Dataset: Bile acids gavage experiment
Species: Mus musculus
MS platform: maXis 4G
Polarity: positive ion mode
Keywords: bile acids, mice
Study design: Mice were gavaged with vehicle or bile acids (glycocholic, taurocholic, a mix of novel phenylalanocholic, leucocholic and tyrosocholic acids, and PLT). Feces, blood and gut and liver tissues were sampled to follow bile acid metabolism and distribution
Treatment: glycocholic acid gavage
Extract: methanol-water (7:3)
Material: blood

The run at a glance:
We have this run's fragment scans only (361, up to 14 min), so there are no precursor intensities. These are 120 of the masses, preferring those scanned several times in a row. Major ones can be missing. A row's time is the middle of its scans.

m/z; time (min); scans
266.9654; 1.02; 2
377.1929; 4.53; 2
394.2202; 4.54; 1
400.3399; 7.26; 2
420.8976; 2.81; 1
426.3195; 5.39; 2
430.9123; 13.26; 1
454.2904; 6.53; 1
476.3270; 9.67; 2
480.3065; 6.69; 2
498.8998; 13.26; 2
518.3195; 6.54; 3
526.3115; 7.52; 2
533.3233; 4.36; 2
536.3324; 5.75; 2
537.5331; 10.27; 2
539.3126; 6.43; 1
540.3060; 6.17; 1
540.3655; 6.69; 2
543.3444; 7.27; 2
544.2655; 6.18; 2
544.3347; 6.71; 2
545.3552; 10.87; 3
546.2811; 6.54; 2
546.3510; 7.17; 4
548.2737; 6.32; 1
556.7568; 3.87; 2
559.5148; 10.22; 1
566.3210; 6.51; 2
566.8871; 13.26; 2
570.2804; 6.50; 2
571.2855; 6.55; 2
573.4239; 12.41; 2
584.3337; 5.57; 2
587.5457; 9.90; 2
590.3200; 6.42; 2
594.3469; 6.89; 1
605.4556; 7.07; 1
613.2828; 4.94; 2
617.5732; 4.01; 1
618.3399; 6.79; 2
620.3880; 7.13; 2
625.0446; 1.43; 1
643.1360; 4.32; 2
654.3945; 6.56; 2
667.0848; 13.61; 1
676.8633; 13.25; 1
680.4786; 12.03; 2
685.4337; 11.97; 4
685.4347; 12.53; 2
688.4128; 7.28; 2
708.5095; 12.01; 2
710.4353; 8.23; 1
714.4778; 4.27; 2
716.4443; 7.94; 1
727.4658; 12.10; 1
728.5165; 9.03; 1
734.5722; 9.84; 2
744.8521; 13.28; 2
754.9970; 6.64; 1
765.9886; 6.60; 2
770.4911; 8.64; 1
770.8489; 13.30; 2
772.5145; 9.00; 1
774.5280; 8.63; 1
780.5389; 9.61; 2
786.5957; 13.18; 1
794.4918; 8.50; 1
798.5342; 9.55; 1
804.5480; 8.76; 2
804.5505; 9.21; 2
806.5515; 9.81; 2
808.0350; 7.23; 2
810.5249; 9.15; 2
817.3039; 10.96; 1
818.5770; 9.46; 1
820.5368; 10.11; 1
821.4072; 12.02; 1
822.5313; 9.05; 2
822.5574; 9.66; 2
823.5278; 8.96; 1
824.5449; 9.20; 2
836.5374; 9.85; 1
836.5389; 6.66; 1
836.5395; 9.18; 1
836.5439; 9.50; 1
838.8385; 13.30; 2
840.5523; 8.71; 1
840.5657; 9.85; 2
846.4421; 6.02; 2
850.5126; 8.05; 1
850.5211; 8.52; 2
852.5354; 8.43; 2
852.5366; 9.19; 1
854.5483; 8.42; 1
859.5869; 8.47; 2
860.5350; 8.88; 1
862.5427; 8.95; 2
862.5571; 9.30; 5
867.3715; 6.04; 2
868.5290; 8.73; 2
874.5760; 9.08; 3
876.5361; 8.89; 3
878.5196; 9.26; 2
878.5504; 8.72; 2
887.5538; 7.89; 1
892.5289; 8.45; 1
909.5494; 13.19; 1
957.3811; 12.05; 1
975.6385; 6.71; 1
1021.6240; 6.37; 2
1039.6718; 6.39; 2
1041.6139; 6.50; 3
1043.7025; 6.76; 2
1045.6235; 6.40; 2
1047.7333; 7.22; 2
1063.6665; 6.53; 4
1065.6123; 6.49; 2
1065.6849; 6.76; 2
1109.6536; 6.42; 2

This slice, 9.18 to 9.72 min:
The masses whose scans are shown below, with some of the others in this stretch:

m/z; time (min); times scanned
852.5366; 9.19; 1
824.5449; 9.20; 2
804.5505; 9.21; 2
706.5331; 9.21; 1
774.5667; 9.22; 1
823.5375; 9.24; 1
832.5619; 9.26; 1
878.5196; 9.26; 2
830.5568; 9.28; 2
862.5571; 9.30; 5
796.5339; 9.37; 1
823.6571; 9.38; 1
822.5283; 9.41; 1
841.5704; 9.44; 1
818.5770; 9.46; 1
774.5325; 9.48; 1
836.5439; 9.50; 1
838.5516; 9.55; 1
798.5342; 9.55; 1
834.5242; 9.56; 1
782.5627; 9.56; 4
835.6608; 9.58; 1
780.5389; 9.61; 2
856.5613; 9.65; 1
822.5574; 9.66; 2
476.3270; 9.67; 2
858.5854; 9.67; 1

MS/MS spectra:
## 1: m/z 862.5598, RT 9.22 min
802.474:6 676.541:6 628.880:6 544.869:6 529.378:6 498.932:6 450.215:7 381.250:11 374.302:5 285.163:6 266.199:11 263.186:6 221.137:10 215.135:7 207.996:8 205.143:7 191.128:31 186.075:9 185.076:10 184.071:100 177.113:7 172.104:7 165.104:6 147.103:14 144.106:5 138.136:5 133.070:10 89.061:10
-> Ion formula probably C48H81NO10P+. A better scan would help confirm this.

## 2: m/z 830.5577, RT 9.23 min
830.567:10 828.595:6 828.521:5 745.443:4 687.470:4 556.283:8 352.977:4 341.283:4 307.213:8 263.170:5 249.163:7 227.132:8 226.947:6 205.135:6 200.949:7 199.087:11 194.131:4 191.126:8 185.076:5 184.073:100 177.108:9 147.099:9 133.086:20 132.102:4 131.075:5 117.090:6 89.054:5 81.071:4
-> Ion formula probably C48H81NO8P+. A better scan would help confirm this.
Assigned peaks:
  81.071 C6H9+
  117.090 C6H13O2+
  132.102 C6H14NO2+
  341.283 C24H37O+
  830.567 precursor

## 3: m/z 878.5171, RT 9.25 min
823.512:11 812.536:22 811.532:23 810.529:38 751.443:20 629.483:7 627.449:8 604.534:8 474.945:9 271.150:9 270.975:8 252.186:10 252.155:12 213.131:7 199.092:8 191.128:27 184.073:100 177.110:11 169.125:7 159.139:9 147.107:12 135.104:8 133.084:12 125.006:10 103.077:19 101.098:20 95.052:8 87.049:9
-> Fragments with one fitting formula: 159.139 C9H19O2+, 103.077 C5H11O2+. Formula: undetermined. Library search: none.

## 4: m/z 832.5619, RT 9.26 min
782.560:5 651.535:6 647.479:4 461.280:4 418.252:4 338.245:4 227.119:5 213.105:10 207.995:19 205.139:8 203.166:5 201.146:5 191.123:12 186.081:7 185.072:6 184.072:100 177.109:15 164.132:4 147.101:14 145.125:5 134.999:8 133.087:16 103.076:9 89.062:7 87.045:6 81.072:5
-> Ion formula probably C44H83NO11P+.
Assigned peaks:
  87.045 C4H7O2+
  103.076 C5H11O2+
  203.166 C11H23O3+
  338.245 C16H37NO4P+
  782.560 C40H81NO11P+ (loss of C4H2)
Structure candidates for C44H82NO11P [M+H]+, most likely first:
  p-isopgf2-pc, CCCCCCCCCCCCCCCC(=O)OCC(COP(=O)([O-])OCC[N+](C)(C)C)OC(=O)CCCC=CCC1C(O)CC(O)C1C=CC(O)CCCCC: 15%
  CCCCCCCCCCCCCCCCOCC(COP(=O)([O-])OCC[N+](C)(C)C)OC(=O)CCCC=CCC1C2CC(OO2)C1C=CC(CCCCC)OO: 4%
  not listed: 81%

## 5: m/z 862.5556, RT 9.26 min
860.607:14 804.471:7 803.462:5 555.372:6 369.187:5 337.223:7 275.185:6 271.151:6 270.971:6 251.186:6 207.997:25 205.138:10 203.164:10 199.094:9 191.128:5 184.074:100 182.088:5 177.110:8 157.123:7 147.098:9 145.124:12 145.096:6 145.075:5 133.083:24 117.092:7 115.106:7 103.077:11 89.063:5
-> Ion formula probably C48H81NO10P+.
Assigned peaks:
  103.077 C5H11O2+
  117.092 C6H13O2+
  145.124 C8H17O2+
  157.123 C9H17O2+
  191.128 C9H19O4+
  203.164 C11H23O3+
  251.186 C12H27O5+
  275.185 C14H27O5+
  337.223 C16H33O7+
  369.187 C26H25O2+
  555.372 C34H51O6+

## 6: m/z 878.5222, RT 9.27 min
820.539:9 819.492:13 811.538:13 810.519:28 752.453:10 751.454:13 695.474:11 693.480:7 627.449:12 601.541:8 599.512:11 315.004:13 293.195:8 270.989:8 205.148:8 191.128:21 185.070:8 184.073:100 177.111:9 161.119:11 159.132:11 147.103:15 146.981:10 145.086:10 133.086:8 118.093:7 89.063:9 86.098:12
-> Fragments with one fitting formula: 86.098 C5H12N+. Formula: undetermined. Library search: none.

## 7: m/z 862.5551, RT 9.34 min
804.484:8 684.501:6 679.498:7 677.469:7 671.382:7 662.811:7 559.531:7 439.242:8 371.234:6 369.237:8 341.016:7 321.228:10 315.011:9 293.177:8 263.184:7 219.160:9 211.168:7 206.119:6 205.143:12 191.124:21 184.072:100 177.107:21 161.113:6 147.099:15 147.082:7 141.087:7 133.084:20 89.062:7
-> Ion formula probably C48H81NO10P+.

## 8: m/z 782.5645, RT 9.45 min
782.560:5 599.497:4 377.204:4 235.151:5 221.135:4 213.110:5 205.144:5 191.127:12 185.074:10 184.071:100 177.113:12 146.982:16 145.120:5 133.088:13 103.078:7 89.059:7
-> Ion formula probably C44H81NO8P+.

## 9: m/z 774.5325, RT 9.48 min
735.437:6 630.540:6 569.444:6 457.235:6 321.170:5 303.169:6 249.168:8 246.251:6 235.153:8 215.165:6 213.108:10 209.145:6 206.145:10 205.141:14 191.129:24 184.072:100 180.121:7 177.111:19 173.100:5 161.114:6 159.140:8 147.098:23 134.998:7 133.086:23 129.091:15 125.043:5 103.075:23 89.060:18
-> Ion formula probably C45H77NO7P+.
Assigned peaks:
  103.075 C5H11O2+
  129.091 C7H13O2+
  191.129 C9H19O4+
  215.165 C12H23O3+
  457.235 C23H38O7P+

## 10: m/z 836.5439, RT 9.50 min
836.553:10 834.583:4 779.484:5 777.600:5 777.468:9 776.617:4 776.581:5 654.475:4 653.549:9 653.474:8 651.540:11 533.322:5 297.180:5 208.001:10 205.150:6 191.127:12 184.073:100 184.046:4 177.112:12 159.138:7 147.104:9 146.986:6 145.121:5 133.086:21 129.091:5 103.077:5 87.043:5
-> C46H79NO10P+; most likely C46H78NO10P as [M+H]+. No structure assigned. A better scan would help confirm this.
Assigned peaks:
  87.043 C4H7O2+
  129.091 C7H13O2+
  145.121 C8H17O2+
  159.138 C9H19O2+
  184.046 C4H10NO7+
  191.127 C9H19O4+
  208.001 C5H7NO6P+
  533.322 C27H50O8P+
  653.549 C43H73O4+
  777.468 C43H70O10P+ (loss of C3H9N)
  779.484 C43H72O10P+ (loss of C3H7N)
  836.553 precursor

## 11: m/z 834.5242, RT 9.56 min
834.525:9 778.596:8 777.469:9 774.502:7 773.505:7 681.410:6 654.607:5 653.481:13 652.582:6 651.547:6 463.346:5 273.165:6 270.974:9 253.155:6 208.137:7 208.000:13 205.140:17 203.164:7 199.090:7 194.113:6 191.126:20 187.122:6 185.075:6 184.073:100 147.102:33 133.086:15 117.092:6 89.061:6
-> Ion formula probably C46H77NO10P+. Likely class: Glycerophospholipids.
Assigned peaks:
  117.092 C6H13O2+
  147.102 C7H15O3+
  203.164 C11H23O3+
  208.000 C5H7NO6P+
  253.155 C11H26O4P+
  273.165 C21H21+
  681.410 C37H62O9P+
  774.502 C44H73NO8P+ (loss of C2H4O2)
  777.469 C43H70O10P+ (loss of C3H7N)
  834.525 precursor

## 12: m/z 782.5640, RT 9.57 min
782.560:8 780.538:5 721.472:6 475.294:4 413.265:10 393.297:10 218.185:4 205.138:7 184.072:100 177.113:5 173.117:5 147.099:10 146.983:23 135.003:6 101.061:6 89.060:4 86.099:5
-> C44H81NO8P+; most likely C44H80NO8P as [M+H]+. No structure assigned.
Assigned peaks:
  173.117 C9H17O3+
  413.265 C19H42O7P+

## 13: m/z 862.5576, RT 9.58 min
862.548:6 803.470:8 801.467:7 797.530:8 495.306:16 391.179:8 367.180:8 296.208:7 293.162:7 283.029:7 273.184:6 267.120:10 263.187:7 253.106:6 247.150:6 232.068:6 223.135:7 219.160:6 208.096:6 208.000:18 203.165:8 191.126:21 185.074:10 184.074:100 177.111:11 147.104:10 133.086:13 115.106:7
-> A weak lead: PC 40:8;O2, C48H80NO10P, [M+H]+.
Assigned peaks:
  147.104 C10H13N+•
  203.165 C11H23O3+
  208.000 C5H7NO6P+
  208.096 C11H14NO3+
  219.160 C11H23O4+
  247.150 C19H19+
  253.106 C13H17O5+
  263.187 C13H27O5+
  273.184 C18H25O2+
  293.162 C13H25O7+
  296.208 C13H30NO6+
  797.530 C44H78O10P+ (loss of C4H3N)

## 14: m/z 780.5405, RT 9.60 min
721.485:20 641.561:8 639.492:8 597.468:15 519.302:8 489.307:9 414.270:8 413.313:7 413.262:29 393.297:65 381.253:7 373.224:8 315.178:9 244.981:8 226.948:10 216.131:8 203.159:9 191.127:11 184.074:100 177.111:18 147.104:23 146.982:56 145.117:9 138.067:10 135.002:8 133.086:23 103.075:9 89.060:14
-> Ion formula probably C42H80NNaO8P+. A better scan would help confirm this.
Assigned peaks:
  103.075 C5H11O2+
  146.982 C2H5NaO4P+
  147.104 C10H13N+•
  191.127 C9H19O4+
  244.981 C6H7NaO7P+
  381.253 C20H39NaO3P+
  393.297 C22H42NaO4+

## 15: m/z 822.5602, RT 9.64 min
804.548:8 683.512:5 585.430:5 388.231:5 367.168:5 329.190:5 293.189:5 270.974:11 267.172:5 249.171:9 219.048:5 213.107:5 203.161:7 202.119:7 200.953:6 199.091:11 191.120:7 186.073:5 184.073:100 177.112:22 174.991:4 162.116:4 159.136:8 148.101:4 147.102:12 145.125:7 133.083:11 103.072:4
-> Probably PC 38:6;O, C46H80NO9P, as [M+H]+.
Assigned peaks:
  147.102 C7H15O3+
  249.171 C12H25O5+
  267.172 C12H28O4P+
  585.430 C33H62O6P+

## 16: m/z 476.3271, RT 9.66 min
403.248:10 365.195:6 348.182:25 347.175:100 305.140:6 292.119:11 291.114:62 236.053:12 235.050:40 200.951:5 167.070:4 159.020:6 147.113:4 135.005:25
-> Ion formula probably C30H42N3O2+. A better scan would help confirm this.
Assigned peaks:
  147.113 C6H15N2O2+
  291.114 C18H15N2O2+
  347.175 C22H23N2O2+
  348.182 C22H24N2O2+•
Structure candidates for C30H38N2O2 [M+NH4]+, most likely first:
  Elacestrant, CCNCCc1ccc(CN(CC)c2cc(OC)ccc2C2CCc3cc(O)ccc3C2)cc1: 10%
  not listed: 90%

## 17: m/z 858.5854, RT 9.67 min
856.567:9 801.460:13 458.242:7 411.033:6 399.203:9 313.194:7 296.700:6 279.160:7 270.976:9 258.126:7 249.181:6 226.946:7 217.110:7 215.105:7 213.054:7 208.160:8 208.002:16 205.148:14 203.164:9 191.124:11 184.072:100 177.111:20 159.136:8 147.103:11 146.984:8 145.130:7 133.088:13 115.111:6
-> Ion formula probably C46H85NO11P+. A better scan would help confirm this.
Assigned peaks:
  115.111 C7H15O+
  146.984 C4H4O4P+
  147.103 C7H15O3+
  203.164 C11H23O3+
  215.105 C7H20O5P+
  258.126 C12H21NO3P+
  279.160 C16H23O4+
  399.203 C20H31O8+

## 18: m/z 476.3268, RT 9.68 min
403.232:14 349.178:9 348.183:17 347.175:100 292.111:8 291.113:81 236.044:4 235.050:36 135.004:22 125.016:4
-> [M+NH4]+ of C28H43O3P; best candidate, uncertain: bis(2,4-ditert-butylphenyl) hydrogen phosphite, CC(C)(C)c1ccc(OP(O)Oc2ccc(C(C)(C)C)cc2C(C)(C)C)c(C(C)(C)C)c1.

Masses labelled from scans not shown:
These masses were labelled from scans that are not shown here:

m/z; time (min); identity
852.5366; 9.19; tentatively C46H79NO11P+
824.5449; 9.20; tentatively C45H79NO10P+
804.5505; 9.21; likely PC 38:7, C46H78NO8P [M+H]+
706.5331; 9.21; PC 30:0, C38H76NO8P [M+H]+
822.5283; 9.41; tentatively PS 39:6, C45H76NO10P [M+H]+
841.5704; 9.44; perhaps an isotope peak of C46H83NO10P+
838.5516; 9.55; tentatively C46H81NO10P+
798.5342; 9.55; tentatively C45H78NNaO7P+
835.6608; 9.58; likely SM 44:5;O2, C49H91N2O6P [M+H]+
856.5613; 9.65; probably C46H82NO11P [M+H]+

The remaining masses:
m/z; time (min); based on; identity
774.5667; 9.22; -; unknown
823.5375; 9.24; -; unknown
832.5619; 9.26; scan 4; tentatively C44H83NO11P+
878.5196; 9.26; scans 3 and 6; unknown
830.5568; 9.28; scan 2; tentatively C48H81NO8P+
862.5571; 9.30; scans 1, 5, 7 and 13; tentatively PC 40:8;O2, C48H80NO10P [M+H]+
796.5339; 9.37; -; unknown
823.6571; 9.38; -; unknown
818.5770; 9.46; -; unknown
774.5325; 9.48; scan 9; tentatively C45H77NO7P+
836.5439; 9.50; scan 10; probably C46H78NO10P [M+H]+
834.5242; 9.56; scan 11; tentatively C46H77NO10P+
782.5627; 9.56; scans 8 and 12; probably C44H80NO8P [M+H]+
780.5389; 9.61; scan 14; tentatively C42H80NNaO8P+
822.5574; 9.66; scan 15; likely PC 38:6;O, C46H80NO9P [M+H]+
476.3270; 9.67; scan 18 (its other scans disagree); tentatively bis(2,4-ditert-butylphenyl) hydrogen phosphite, C28H43O3P [M+NH4]+, usually a lab contaminant
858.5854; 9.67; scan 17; tentatively C46H85NO11P+